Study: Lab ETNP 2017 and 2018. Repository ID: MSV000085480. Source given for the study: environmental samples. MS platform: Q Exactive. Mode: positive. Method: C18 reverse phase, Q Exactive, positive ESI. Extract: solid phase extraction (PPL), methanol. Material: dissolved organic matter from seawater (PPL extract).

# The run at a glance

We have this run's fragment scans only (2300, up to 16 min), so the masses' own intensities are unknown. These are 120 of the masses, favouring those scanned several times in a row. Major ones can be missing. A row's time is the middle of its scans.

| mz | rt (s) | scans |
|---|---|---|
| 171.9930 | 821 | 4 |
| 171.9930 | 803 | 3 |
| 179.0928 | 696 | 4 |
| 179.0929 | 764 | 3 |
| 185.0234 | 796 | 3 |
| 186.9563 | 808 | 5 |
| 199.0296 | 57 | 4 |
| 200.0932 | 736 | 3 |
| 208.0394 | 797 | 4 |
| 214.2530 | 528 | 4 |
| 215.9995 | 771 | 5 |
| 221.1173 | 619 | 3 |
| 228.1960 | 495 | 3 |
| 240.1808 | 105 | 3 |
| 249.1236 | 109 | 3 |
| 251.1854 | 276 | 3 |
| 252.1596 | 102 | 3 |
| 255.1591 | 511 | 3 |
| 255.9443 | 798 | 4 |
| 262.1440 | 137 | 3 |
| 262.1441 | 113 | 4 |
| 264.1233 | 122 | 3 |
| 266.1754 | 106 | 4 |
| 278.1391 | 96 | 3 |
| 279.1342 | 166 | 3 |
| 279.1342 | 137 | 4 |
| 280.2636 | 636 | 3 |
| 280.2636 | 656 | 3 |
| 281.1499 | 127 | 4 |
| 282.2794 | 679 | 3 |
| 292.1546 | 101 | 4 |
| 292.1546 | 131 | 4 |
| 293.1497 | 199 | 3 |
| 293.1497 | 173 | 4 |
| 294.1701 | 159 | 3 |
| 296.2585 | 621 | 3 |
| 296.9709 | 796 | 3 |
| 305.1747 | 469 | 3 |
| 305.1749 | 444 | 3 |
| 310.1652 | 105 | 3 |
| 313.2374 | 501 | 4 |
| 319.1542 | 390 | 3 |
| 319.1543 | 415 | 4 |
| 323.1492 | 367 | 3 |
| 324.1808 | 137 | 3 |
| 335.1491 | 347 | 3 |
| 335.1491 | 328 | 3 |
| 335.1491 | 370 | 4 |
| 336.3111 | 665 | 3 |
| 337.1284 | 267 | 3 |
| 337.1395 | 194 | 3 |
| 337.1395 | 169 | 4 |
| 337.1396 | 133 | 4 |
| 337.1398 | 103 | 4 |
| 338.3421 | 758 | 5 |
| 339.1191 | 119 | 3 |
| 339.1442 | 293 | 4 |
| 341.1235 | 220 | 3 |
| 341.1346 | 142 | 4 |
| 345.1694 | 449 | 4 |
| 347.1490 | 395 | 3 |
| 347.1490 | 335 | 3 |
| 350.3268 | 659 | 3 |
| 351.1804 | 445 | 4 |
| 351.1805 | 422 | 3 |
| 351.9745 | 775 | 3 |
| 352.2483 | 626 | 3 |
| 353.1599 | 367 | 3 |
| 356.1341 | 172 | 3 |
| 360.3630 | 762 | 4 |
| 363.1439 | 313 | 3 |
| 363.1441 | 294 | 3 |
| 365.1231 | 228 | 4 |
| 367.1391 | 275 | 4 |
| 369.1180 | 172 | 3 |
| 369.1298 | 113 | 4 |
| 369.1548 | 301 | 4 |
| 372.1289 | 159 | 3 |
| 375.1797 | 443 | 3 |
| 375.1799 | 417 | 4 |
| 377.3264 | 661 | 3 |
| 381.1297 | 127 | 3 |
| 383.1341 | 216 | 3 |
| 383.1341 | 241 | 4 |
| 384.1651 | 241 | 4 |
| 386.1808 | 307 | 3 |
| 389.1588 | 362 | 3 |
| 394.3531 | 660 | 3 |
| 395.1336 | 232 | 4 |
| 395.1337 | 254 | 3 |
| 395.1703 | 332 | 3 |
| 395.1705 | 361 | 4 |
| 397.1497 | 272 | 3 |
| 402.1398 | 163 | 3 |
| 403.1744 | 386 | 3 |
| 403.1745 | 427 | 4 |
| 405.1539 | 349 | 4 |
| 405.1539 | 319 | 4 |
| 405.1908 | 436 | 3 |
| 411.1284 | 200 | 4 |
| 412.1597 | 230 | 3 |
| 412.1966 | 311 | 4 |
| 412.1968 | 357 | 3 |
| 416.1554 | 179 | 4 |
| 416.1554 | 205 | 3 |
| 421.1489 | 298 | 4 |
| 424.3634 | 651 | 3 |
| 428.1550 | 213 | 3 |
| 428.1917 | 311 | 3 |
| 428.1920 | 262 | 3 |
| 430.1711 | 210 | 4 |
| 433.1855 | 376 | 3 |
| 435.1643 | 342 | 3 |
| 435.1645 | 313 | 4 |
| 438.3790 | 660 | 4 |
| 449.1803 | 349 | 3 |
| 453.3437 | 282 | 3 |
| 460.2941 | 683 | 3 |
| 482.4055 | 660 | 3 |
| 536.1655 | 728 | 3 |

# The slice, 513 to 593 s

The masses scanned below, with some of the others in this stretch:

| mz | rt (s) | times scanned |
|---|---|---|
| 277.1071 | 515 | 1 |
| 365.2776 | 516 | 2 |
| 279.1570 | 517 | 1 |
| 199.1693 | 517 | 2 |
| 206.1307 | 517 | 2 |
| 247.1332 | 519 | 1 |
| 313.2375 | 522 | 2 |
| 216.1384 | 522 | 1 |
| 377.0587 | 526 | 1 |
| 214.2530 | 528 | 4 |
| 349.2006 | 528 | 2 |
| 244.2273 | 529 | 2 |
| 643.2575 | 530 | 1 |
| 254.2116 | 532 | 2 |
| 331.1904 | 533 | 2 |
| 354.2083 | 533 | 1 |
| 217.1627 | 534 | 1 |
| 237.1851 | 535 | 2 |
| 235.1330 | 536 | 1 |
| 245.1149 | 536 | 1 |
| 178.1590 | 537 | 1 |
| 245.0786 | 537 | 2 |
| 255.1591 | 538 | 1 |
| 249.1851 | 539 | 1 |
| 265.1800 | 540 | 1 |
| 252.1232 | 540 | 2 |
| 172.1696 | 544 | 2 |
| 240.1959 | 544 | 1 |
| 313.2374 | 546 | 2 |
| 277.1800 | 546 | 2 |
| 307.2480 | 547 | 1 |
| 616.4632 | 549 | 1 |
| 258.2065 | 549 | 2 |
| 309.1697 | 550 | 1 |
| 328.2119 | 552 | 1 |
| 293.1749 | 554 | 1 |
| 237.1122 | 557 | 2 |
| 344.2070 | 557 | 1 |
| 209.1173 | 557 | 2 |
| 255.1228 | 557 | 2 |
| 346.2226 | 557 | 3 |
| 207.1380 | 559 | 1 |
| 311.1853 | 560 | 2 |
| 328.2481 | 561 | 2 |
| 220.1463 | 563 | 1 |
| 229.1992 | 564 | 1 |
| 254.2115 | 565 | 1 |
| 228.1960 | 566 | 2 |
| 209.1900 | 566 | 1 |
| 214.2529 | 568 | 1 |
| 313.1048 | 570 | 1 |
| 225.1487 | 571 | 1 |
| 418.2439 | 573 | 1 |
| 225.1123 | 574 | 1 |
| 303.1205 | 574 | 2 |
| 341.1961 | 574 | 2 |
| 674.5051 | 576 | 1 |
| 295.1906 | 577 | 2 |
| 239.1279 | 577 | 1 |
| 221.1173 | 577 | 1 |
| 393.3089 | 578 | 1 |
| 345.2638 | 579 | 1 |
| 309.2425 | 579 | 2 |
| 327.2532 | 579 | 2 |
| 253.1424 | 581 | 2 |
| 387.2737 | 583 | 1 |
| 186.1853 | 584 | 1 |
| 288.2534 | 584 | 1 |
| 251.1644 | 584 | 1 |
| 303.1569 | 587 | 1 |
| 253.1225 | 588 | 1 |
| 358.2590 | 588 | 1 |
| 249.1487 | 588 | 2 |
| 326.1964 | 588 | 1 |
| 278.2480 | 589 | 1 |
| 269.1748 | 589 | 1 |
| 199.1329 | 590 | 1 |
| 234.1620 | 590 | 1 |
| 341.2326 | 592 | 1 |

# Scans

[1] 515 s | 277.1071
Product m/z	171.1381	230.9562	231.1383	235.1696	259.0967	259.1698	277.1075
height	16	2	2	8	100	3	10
Likely formula C15H16O5 ([M+H]+, ion C15H17O5+).
Fragment ions: 259.0967: C15H15O4+ (loss of H2O); 277.1075: C15H17O5+ precursor
Chance of each structure for C15H16O5 [M+H]+: Ascochitine, CCC(C)c1occ2c(O)c(C(=O)O)c(=O)cc-2c1C, p=16%; something else, p=84%

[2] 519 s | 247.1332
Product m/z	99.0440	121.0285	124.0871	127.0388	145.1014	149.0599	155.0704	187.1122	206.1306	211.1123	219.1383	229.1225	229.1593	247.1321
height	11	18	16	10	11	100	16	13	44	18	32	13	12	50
The ion is C15H19O3+.
Fragment ions: 99.0440: C5H7O2+; 121.0285: C7H5O2+; 127.0388: C6H7O3+; 145.1014: C11H13+; 149.0599: C9H9O2+ (loss of C6H10O); 155.0704: C8H11O3+ (loss of C7H8); 187.1122: C13H15O+ (loss of C2H4O2); 206.1306: C13H18O2+•; 211.1123: C15H15O+ (loss of 2 H2O); 219.1383: C14H19O2+ (loss of CO); 229.1225: C15H17O2+ (loss of H2O); 247.1321: C15H19O3+ precursor

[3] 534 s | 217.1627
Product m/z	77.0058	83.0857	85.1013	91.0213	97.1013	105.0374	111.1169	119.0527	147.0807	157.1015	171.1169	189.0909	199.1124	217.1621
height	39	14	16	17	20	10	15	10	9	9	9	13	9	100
Likely formula C12H24OS ([M+H]+, ion C12H25OS+).
Fragment ions: 77.0058: C2H5OS+; 83.0857: C6H11+; 85.1013: C6H13+; 91.0213: C3H7OS+; 97.1013: C7H13+; 105.0374: C4H9OS+; 111.1169: C8H15+; 119.0527: C5H11OS+ (loss of C7H14); 217.1621: C12H25OS+ precursor

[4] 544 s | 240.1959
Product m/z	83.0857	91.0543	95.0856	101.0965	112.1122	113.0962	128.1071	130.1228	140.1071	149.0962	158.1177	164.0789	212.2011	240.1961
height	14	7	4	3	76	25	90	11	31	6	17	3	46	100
The ion is C14H26NO2+.
Fragment ions: 83.0857: C6H11+; 91.0543: C7H7+; 95.0856: C7H11+; 112.1122: C7H14N+; 113.0962: C7H13O+; 128.1071: C7H14NO+; 130.1228: C7H16NO+; 140.1071: C8H14NO+; 158.1177: C8H16NO2+ (loss of C6H10); 212.2011: C13H26NO+ (loss of CO); 240.1961: C14H26NO2+ precursor

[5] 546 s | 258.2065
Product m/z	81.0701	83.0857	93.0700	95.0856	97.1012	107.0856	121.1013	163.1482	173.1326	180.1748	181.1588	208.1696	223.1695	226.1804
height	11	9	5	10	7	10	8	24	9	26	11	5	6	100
The ion is C14H28NO3+. Likely class: Fatty Acyls.
Fragment ions: 81.0701: C6H9+; 83.0857: C6H11+; 93.0700: C7H9+; 95.0856: C7H11+; 97.1012: C7H13+; 107.0856: C8H11+; 121.1013: C9H13+; 163.1482: C12H19+; 173.1326: C13H17+; 180.1748: C12H22N+ (loss of C2H6O3); 181.1588: C12H21O+ (loss of C2H7NO2); 208.1696: C13H22NO+; 223.1695: C14H23O2+ (loss of H2O + NH3); 226.1804: C13H24NO2+ (loss of CH4O)

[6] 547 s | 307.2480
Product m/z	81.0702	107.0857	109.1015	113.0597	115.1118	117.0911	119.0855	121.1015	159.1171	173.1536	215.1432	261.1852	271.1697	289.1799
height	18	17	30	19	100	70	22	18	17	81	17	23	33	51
Likely formula C16H34O5 ([M+H]+, ion C16H35O5+). Likely class: Organooxygen compounds.
Fragment ions: 81.0702: C6H9+; 107.0857: C8H11+; 109.1015: C8H13+; 113.0597: C6H9O2+; 115.1118: C7H15O+; 117.0911: C6H13O2+; 119.0855: C9H11+; 121.1015: C9H13+; 159.1171: C12H15+; 173.1536: C10H21O2+
Chance of each structure for C16H34O5 [M+H]+: CCCCOCC(C)OCC(C)OCC(C)OCC(C)O, p=9%; 2-[2-[2-(2-butoxypropoxy)propoxy]propoxy]propan-1-ol, CCCCOC(C)COC(C)COC(C)COC(C)CO, p=3%; something else, p=88%

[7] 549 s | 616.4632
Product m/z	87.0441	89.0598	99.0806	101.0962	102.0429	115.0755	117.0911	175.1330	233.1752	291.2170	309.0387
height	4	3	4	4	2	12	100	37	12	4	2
PPG (10), CC(O)COC(C)COC(C)COC(C)COC(C)COC(C)COC(C)COC(C)COC(C)COC(C)CO or a close isomer (C30H62O11, [M+NH4]+).
Fragment ions: 87.0441: C4H7O2+; 101.0962: C6H13O+; 115.0755: C6H11O2+; 117.0911: C6H13O2+; 175.1330: C9H19O3+; 233.1752: C12H25O4+; 291.2170: C15H31O5+
Chance of each structure for C30H62O11 [M+NH4]+: PPG (10), CC(O)COC(C)COC(C)COC(C)COC(C)COC(C)COC(C)COC(C)COC(C)COC(C)CO, p=48%; CC(O)COC(C)COC(C)COC(C)COC(C)COCC(C)OCC(C)OCC(C)OCC(C)OCC(C)O, p=10%; something else, p=42%

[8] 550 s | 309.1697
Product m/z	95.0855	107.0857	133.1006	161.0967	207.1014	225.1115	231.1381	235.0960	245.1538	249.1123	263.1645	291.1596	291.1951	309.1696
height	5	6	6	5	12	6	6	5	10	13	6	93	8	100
Likely formula C17H24O5 ([M+H]+, ion C17H25O5+).
Fragment ions: 95.0855: C7H11+; 107.0857: C8H11+; 133.1006: C10H13+; 161.0967: C11H13O+; 207.1014: C12H15O3+; 225.1115: C12H17O4+ (loss of C5H8O); 231.1381: C15H19O2+ (loss of C2H6O3); 235.0960: C13H15O4+ (loss of C4H10O); 245.1538: C16H21O2+ (loss of CH2O2 + H2O); 249.1123: C14H17O4+ (loss of C3H8O); 263.1645: C16H23O3+ (loss of CH2O2); 291.1596: C17H23O4+ (loss of H2O); 309.1696: C17H25O5+ precursor

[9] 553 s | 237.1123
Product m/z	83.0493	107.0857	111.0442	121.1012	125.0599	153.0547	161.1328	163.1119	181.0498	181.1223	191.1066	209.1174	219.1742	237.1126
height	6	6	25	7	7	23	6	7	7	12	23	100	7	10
The ion is C13H17O4+.
Fragment ions: 83.0493: C5H7O+; 107.0857: C8H11+; 111.0442: C6H7O2+; 121.1012: C9H13+; 125.0599: C7H9O2+; 153.0547: C8H9O3+ (loss of C5H8O); 163.1119: C11H15O+ (loss of C2H2O3); 181.0498: C9H9O4+ (loss of C4H8); 181.1223: C11H17O2+ (loss of C2O2); 191.1066: C12H15O2+ (loss of CH2O2); 209.1174: C12H17O3+ (loss of CO); 237.1126: C13H17O4+ precursor

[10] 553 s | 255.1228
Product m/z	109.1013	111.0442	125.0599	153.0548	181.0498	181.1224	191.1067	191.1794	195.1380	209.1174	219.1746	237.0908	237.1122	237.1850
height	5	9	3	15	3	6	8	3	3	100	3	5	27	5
The ion is C13H19O5+.
Fragment ions: 109.1013: C8H13+; 111.0442: C6H7O2+; 153.0548: C8H9O3+; 181.1224: C11H17O2+ (loss of C2H2O3); 191.1067: C12H15O2+ (loss of CH2O2 + H2O); 209.1174: C12H17O3+ (loss of CH2O2); 237.1122: C13H17O4+ (loss of H2O)

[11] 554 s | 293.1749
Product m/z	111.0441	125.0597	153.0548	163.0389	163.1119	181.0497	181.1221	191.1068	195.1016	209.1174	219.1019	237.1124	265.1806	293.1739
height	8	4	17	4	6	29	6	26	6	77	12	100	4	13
The ion is C17H25O4+.
Fragment ions: 111.0441: C6H7O2+; 125.0597: C7H9O2+; 153.0548: C8H9O3+; 163.0389: C9H7O3+; 163.1119: C11H15O+; 181.0497: C9H9O4+; 181.1221: C11H17O2+; 191.1068: C12H15O2+; 195.1016: C11H15O3+ (loss of C6H10O); 209.1174: C12H17O3+ (loss of C5H8O); 219.1019: C13H15O3+ (loss of C4H10O); 237.1124: C13H17O4+ (loss of C4H8); 265.1806: C16H25O3+ (loss of CO); 293.1739: C17H25O4+ precursor

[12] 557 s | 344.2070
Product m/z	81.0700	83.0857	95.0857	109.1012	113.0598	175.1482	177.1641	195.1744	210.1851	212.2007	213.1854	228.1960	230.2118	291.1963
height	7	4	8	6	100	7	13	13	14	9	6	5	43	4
The ion is C17H30NO6+.
Fragment ions: 81.0700: C6H9+; 83.0857: C6H11+; 95.0857: C7H11+; 109.1012: C8H13+; 113.0598: C6H9O2+; 175.1482: C13H19+; 177.1641: C13H21+; 195.1744: C13H23O+; 210.1851: C13H24NO+; 212.2007: C13H26NO+; 213.1854: C13H25O2+; 228.1960: C13H26NO2+; 230.2118: C13H28NO2+

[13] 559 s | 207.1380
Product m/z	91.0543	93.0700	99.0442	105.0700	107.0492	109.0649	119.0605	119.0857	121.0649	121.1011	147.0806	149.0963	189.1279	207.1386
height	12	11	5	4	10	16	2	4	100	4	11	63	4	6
The ion is C13H19O2+.
Fragment ions: 91.0543: C7H7+; 93.0700: C7H9+; 99.0442: C5H7O2+; 107.0492: C7H7O+; 109.0649: C7H9O+ (loss of C6H10O); 119.0857: C9H11+ (loss of C4H8O2); 121.0649: C8H9O+ (loss of C5H10O); 147.0806: C10H11O+ (loss of C3H8O); 149.0963: C10H13O+ (loss of C3H6O); 207.1386: C13H19O2+ precursor

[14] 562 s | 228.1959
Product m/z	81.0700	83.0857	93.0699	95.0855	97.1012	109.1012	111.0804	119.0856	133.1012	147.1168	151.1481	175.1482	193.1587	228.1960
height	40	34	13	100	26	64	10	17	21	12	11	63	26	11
The ion is C13H26NO2+.
Fragment ions: 81.0700: C6H9+; 83.0857: C6H11+; 93.0699: C7H9+; 95.0855: C7H11+; 97.1012: C7H13+; 109.1012: C8H13+; 111.0804: C7H11O+; 119.0856: C9H11+; 133.1012: C10H13+; 147.1168: C11H15+; 151.1481: C11H19+ (loss of C2H7NO2); 175.1482: C13H19+ (loss of 2 H2O + NH3); 193.1587: C13H21O+ (loss of H2O + NH3); 228.1960: C13H26NO2+ precursor

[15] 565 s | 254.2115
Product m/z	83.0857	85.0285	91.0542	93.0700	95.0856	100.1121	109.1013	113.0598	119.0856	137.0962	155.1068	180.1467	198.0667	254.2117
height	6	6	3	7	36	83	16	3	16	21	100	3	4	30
The ion is C15H28NO2+.
Fragment ions: 83.0857: C6H11+; 85.0285: C4H5O2+; 93.0700: C7H9+; 95.0856: C7H11+; 100.1121: C6H14N+; 109.1013: C8H13+; 119.0856: C9H11+; 137.0962: C9H13O+; 155.1068: C9H15O2+ (loss of C6H13N); 254.2117: C15H28NO2+ precursor

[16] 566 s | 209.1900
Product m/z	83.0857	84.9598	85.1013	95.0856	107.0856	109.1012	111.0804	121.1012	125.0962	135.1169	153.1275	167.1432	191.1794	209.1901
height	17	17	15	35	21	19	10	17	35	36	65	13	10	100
The ion is C14H25O+.
Fragment ions: 83.0857: C6H11+; 85.1013: C6H13+; 95.0856: C7H11+; 107.0856: C8H11+; 109.1012: C8H13+; 111.0804: C7H11O+ (loss of C7H14); 121.1012: C9H13+ (loss of C5H12O); 125.0962: C8H13O+ (loss of C6H12); 135.1169: C10H15+ (loss of C4H10O); 153.1275: C10H17O+ (loss of C4H8); 167.1432: C11H19O+ (loss of C3H6); 191.1794: C14H23+ (loss of H2O); 209.1901: C14H25O+ precursor

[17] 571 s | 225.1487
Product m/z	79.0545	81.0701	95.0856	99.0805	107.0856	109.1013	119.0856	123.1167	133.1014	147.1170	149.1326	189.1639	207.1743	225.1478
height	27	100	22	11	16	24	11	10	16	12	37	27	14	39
The ion is C13H21O3+.
Fragment ions: 79.0545: C6H7+; 81.0701: C6H9+; 95.0856: C7H11+; 99.0805: C6H11O+; 107.0856: C8H11+; 109.1013: C8H13+; 119.0856: C9H11+; 123.1167: C9H15+; 133.1014: C10H13+ (loss of C3H8O3); 147.1170: C11H15+ (loss of C2H6O3); 149.1326: C11H17+ (loss of C2H4O3); 225.1478: C13H21O3+ precursor

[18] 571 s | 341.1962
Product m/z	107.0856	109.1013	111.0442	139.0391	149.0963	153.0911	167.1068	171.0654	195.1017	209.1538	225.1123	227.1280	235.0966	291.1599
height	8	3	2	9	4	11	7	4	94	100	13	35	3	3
The ion is C18H29O6+.
Fragment ions: 107.0856: C8H11+; 139.0391: C7H7O3+; 153.0911: C9H13O2+; 167.1068: C10H15O2+; 195.1017: C11H15O3+; 209.1538: C13H21O2+; 225.1123: C12H17O4+; 227.1280: C12H19O4+

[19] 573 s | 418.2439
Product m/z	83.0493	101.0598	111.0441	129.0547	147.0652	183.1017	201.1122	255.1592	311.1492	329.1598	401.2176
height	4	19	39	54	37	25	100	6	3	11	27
Formula C20H32O8, ion [M+NH4]+. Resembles (AA-BD)2 cylic (O=C1CCCCC(=O)OCCCCOC(=O)CCCCC(=O)OCCCCO1) but not peak for peak; possibly an isomer.
Fragment ions: 83.0493: C5H7O+; 101.0598: C5H9O2+; 111.0441: C6H7O2+; 129.0547: C6H9O3+; 147.0652: C6H11O4+; 183.1017: C10H15O3+; 201.1122: C10H17O4+; 255.1592: C14H23O4+; 401.2176: C20H33O8+ (loss of NH3)

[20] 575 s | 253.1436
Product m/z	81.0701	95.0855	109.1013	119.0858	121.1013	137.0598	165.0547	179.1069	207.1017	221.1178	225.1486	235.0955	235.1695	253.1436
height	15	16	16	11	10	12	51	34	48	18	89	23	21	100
The ion is C14H21O4+.
Fragment ions: 81.0701: C6H9+; 95.0855: C7H11+; 109.1013: C8H13+; 119.0858: C9H11+; 121.1013: C9H13+; 137.0598: C8H9O2+; 165.0547: C9H9O3+ (loss of C5H12O); 179.1069: C11H15O2+ (loss of C3H6O2); 207.1017: C12H15O3+ (loss of C2H6O); 221.1178: C13H17O3+ (loss of CH4O); 225.1486: C13H21O3+ (loss of CO); 253.1436: C14H21O4+ precursor

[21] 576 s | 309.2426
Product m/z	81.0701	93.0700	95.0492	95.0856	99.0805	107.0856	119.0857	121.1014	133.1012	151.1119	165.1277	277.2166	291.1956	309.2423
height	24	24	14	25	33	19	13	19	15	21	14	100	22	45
The ion is C19H33O3+.
Fragment ions: 81.0701: C6H9+; 93.0700: C7H9+; 95.0492: C6H7O+; 95.0856: C7H11+; 99.0805: C6H11O+; 107.0856: C8H11+; 119.0857: C9H11+; 121.1014: C9H13+; 133.1012: C10H13+; 151.1119: C10H15O+; 165.1277: C11H17O+; 277.2166: C18H29O2+ (loss of CH4O); 309.2423: C19H33O3+ precursor

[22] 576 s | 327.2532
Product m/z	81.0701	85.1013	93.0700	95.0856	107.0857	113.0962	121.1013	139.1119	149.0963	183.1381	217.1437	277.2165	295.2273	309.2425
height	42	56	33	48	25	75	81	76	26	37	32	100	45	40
Likely formula C19H34O4 ([M+H]+, ion C19H35O4+).
Fragment ions: 81.0701: C6H9+; 85.1013: C6H13+; 93.0700: C7H9+; 95.0856: C7H11+; 107.0857: C8H11+; 113.0962: C7H13O+; 121.1013: C9H13+; 139.1119: C9H15O+; 149.0963: C10H13O+; 183.1381: C11H19O2+; 217.1437: C11H21O4+; 277.2165: C18H29O2+; 295.2273: C18H31O3+ (loss of CH4O); 309.2425: C19H33O3+ (loss of H2O)

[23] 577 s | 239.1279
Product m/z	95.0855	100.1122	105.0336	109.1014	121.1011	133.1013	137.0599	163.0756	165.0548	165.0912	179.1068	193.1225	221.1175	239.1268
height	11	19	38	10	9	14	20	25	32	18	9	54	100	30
The ion is C13H19O4+. This scan alone may not settle the call.
Fragment ions: 95.0855: C7H11+; 105.0336: C7H5O+; 109.1014: C8H13+; 121.1011: C9H13+; 133.1013: C10H13+; 137.0599: C8H9O2+; 163.0756: C10H11O2+ (loss of C3H8O2); 165.0548: C9H9O3+ (loss of C4H10O); 165.0912: C10H13O2+ (loss of C3H6O2); 179.1068: C11H15O2+ (loss of C2H4O2); 193.1225: C12H17O2+ (loss of CH2O2); 221.1175: C13H17O3+ (loss of H2O); 239.1268: C13H19O4+ precursor

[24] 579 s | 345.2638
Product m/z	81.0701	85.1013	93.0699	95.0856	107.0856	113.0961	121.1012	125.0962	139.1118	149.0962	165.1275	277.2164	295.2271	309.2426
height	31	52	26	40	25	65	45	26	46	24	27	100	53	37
A weak lead: FA 18:1;O3 methyl ester, C19H36O5, [M+H]+.
Fragment ions: 81.0701: C6H9+; 85.1013: C6H13+; 93.0699: C7H9+; 95.0856: C7H11+; 107.0856: C8H11+; 113.0961: C7H13O+; 121.1012: C9H13+; 125.0962: C8H13O+; 139.1118: C9H15O+; 149.0962: C10H13O+; 165.1275: C11H17O+; 277.2164: C18H29O2+; 295.2271: C18H31O3+; 309.2426: C19H33O3+ (loss of 2 H2O)

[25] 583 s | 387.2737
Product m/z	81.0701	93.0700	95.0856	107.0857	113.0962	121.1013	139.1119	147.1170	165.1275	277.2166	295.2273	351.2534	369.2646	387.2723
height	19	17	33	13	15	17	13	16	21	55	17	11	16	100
The ion is C21H39O6+.
Fragment ions: 81.0701: C6H9+; 93.0700: C7H9+; 95.0856: C7H11+; 107.0857: C8H11+; 113.0962: C7H13O+; 121.1013: C9H13+; 139.1119: C9H15O+; 147.1170: C11H15+; 165.1275: C11H17O+; 277.2166: C18H29O2+; 295.2273: C18H31O3+ (loss of C3H8O3); 351.2534: C21H35O4+ (loss of 2 H2O); 369.2646: C21H37O5+ (loss of H2O); 387.2723: C21H39O6+ precursor

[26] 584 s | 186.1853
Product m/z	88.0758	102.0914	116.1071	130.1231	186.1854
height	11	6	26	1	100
Likely formula C11H23NO ([M+H]+, ion C11H24NO+).
Fragment ions: 88.0758: C4H10NO+ (loss of C7H14); 102.0914: C5H12NO+ (loss of C6H12); 116.1071: C6H14NO+ (loss of C5H10); 186.1854: C11H24NO+ precursor
Chance of each structure for C11H23NO [M+H]+: N-pentylhexanamide, CCCCCNC(=O)CCCCC, p=29%; N-nonylacetamide, CCCCCCCCCNC(C)=O, p=7%; undecanamide, CCCCCCCCCCC(N)=O, p=3%; something else, p=61%

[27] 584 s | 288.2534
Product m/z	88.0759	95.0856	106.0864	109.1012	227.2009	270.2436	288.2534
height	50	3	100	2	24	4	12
Lauryl diethanolamide, CCCCCCCCCCCC(=O)N(CCO)CCO or a close isomer (C16H33NO3, [M+H]+).
Fragment ions: 88.0759: C4H10NO+; 106.0864: C4H12NO2+; 227.2009: C14H27O2+ (loss of C2H7NO); 270.2436: C16H32NO2+ (loss of H2O); 288.2534: C16H34NO3+ precursor
Chance of each structure for C16H33NO3 [M+H]+: Lauryl diethanolamide, CCCCCCCCCCCC(=O)N(CCO)CCO, p=16%; something else, p=84%

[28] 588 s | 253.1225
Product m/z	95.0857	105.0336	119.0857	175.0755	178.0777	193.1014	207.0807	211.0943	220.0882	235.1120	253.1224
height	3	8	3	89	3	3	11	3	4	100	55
Likely formula C17H16O2 ([M+H]+, ion C17H17O2+).
Fragment ions: 105.0336: C7H5O+; 175.0755: C11H11O2+ (loss of C6H6); 207.0807: C15H11O+ (loss of C2H6O); 235.1120: C17H15O+ (loss of H2O); 253.1224: C17H17O2+ precursor

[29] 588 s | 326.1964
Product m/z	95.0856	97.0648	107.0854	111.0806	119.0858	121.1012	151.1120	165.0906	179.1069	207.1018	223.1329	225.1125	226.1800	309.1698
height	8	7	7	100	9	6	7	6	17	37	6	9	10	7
Tentative composition C17H28NO5+.
Fragment ions: 95.0856: C7H11+; 97.0648: C6H9O+; 107.0854: C8H11+; 111.0806: C7H11O+; 119.0858: C9H11+; 121.1012: C9H13+; 151.1120: C10H15O+; 165.0906: C10H13O2+; 179.1069: C11H15O2+; 207.1018: C12H15O3+; 223.1329: C13H19O3+; 225.1125: C12H17O4+; 226.1800: C13H24NO2+; 309.1698: C17H25O5+ (loss of NH3)

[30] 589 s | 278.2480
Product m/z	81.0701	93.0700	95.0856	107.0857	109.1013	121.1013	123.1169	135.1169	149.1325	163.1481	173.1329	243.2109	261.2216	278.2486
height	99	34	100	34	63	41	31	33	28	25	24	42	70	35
The ion is C18H32NO+.
Fragment ions: 81.0701: C6H9+; 93.0700: C7H9+; 95.0856: C7H11+; 107.0857: C8H11+; 109.1013: C8H13+; 121.1013: C9H13+; 123.1169: C9H15+; 135.1169: C10H15+; 149.1325: C11H17+; 163.1481: C12H19+; 243.2109: C18H27+ (loss of H2O + NH3); 261.2216: C18H29O+ (loss of NH3); 278.2486: C18H32NO+ precursor

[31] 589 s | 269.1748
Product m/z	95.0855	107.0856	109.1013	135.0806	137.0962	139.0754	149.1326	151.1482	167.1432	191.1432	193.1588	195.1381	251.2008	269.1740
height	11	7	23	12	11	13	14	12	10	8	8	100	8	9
Likely formula C15H24O4 ([M+H]+, ion C15H25O4+).
Fragment ions: 95.0855: C7H11+; 107.0856: C8H11+; 109.1013: C8H13+; 135.0806: C9H11O+; 137.0962: C9H13O+; 139.0754: C8H11O2+; 149.1326: C11H17+; 151.1482: C11H19+; 167.1432: C11H19O+; 191.1432: C13H19O+ (loss of C2H6O3); 193.1588: C13H21O+ (loss of C2H4O3); 195.1381: C12H19O2+ (loss of C3H6O2); 269.1740: C15H25O4+ precursor

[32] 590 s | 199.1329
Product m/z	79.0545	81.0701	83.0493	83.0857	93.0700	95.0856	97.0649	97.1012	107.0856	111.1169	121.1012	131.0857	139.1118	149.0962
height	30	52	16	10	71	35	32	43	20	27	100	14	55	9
The ion is C11H19O3+.
Fragment ions: 79.0545: C6H7+; 81.0701: C6H9+; 83.0493: C5H7O+; 83.0857: C6H11+; 93.0700: C7H9+; 95.0856: C7H11+; 97.0649: C6H9O+; 97.1012: C7H13+; 107.0856: C8H11+ (loss of C3H8O3); 111.1169: C8H15+ (loss of C3H4O3); 121.1012: C9H13+ (loss of C2H6O3); 131.0857: C10H11+; 139.1118: C9H15O+ (loss of C2H4O2); 149.0962: C10H13O+

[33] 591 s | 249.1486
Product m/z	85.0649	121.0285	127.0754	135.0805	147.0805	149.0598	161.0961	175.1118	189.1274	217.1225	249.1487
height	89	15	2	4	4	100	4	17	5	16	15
The ion is C15H21O3+.
Fragment ions: 85.0649: C5H9O+; 121.0285: C7H5O2+; 149.0598: C9H9O2+; 175.1118: C12H15O+ (loss of C3H6O2); 189.1274: C13H17O+ (loss of C2H4O2); 217.1225: C14H17O2+ (loss of CH4O); 249.1487: C15H21O3+ precursor

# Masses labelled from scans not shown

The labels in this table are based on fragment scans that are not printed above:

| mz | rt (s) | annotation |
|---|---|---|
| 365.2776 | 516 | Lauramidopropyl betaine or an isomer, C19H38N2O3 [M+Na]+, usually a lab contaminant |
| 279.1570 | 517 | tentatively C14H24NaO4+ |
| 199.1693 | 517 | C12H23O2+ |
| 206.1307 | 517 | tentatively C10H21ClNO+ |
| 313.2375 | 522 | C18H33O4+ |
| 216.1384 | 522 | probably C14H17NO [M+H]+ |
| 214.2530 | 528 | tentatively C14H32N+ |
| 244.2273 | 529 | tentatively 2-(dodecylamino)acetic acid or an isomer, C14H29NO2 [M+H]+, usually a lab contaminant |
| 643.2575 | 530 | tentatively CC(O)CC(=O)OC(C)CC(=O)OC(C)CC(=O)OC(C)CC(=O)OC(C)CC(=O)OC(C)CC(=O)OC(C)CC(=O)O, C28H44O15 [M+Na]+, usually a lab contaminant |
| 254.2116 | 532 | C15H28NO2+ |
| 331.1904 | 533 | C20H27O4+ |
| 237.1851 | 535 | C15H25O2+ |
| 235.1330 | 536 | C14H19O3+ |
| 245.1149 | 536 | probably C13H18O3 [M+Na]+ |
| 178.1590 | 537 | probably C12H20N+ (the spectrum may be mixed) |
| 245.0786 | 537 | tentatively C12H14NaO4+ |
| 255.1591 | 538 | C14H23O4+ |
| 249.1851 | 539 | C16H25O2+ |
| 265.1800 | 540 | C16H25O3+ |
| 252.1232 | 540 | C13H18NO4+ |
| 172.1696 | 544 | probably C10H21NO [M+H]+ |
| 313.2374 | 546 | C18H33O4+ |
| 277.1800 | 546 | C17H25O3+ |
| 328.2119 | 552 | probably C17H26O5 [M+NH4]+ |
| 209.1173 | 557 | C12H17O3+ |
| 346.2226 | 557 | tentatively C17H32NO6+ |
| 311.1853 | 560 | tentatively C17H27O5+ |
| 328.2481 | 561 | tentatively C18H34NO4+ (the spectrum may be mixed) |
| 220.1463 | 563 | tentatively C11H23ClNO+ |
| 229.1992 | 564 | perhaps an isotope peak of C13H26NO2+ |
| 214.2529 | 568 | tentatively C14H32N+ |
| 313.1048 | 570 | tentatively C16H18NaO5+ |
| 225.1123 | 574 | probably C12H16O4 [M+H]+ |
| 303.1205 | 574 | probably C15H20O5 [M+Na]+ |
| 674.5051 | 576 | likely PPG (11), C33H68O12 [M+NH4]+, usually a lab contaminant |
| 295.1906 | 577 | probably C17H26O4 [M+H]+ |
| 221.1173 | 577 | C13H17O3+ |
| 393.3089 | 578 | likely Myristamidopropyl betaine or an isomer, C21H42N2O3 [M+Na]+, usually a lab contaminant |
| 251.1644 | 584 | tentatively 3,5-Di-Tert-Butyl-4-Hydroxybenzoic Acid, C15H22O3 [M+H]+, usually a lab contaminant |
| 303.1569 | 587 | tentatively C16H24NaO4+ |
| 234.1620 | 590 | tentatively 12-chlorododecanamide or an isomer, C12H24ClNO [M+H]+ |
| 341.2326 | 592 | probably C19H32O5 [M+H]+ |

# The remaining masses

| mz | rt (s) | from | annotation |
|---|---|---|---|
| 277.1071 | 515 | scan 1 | probably C15H16O5 [M+H]+ |
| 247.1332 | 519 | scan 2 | C15H19O3+ |
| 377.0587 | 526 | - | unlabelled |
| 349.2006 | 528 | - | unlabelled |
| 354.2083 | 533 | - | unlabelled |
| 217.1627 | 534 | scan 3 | probably C12H24OS [M+H]+ |
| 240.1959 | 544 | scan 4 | C14H26NO2+ |
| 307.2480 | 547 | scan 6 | probably C16H34O5 [M+H]+ |
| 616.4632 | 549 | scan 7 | PPG (10) or an isomer, C30H62O11 [M+NH4]+, usually a lab contaminant |
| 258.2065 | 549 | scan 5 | C14H28NO3+ |
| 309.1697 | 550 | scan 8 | probably C17H24O5 [M+H]+ |
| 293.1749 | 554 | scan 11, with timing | probably [M+H-H2O]+ of the molecule that gives 328.2119 (C17H26O5) |
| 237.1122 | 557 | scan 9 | C13H17O4+ |
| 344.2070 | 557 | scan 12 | C17H30NO6+ |
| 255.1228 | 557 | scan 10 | C13H19O5+ |
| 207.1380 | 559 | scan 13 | C13H19O2+ |
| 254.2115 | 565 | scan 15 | C15H28NO2+ |
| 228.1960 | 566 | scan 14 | C13H26NO2+ |
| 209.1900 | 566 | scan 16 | C14H25O+ |
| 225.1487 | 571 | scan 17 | C13H21O3+ |
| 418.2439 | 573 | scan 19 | tentatively (AA-BD)2 cylic or an isomer, C20H32O8 [M+NH4]+, usually a lab contaminant |
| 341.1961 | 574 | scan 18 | C18H29O6+ |
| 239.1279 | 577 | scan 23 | probably C13H19O4+ |
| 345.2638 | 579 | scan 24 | tentatively FA 18:1;O3 methyl ester, C19H36O5 [M+H]+ |
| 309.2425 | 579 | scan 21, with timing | probably [M+H-2H2O]+ of the molecule that gives 345.2638 (tentatively FA 18:1;O3 methyl ester) |
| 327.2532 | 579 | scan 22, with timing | probably [M+H-H2O]+ of the molecule that gives 345.2638 (tentatively FA 18:1;O3 methyl ester) |
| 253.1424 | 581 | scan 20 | C14H21O4+ |
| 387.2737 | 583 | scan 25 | C21H39O6+ |
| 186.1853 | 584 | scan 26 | probably C11H23NO [M+H]+ |
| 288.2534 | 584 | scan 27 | Lauryl diethanolamide or an isomer, C16H33NO3 [M+H]+, usually a lab contaminant |
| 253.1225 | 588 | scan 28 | probably C17H16O2 [M+H]+ |
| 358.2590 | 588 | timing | probably [M+NH4]+ of the molecule that gives 341.2326 (C19H32O5) |
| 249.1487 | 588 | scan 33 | C15H21O3+ |
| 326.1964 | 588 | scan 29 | tentatively C17H28NO5+ |
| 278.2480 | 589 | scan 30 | C18H32NO+ |
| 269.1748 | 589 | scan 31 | probably C15H24O4 [M+H]+ |
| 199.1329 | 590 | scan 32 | C11H19O3+ |

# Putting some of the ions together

- At 552 s, 2 masses probably come from one molecule, C17H26O5: 328.2119 [M+NH4]+ and 293.1749 [M+H-H2O]+.
- At 579 s, 3 masses probably come from one molecule, tentatively FA 18:1;O3 methyl ester (C19H36O5): 345.2638 [M+H]+, 327.2532 [M+H-H2O]+ and 309.2425 [M+H-2H2O]+.
- At 592 s, 2 masses probably come from one molecule, C19H32O5: 341.2326 [M+H]+ and 358.2590 [M+NH4]+.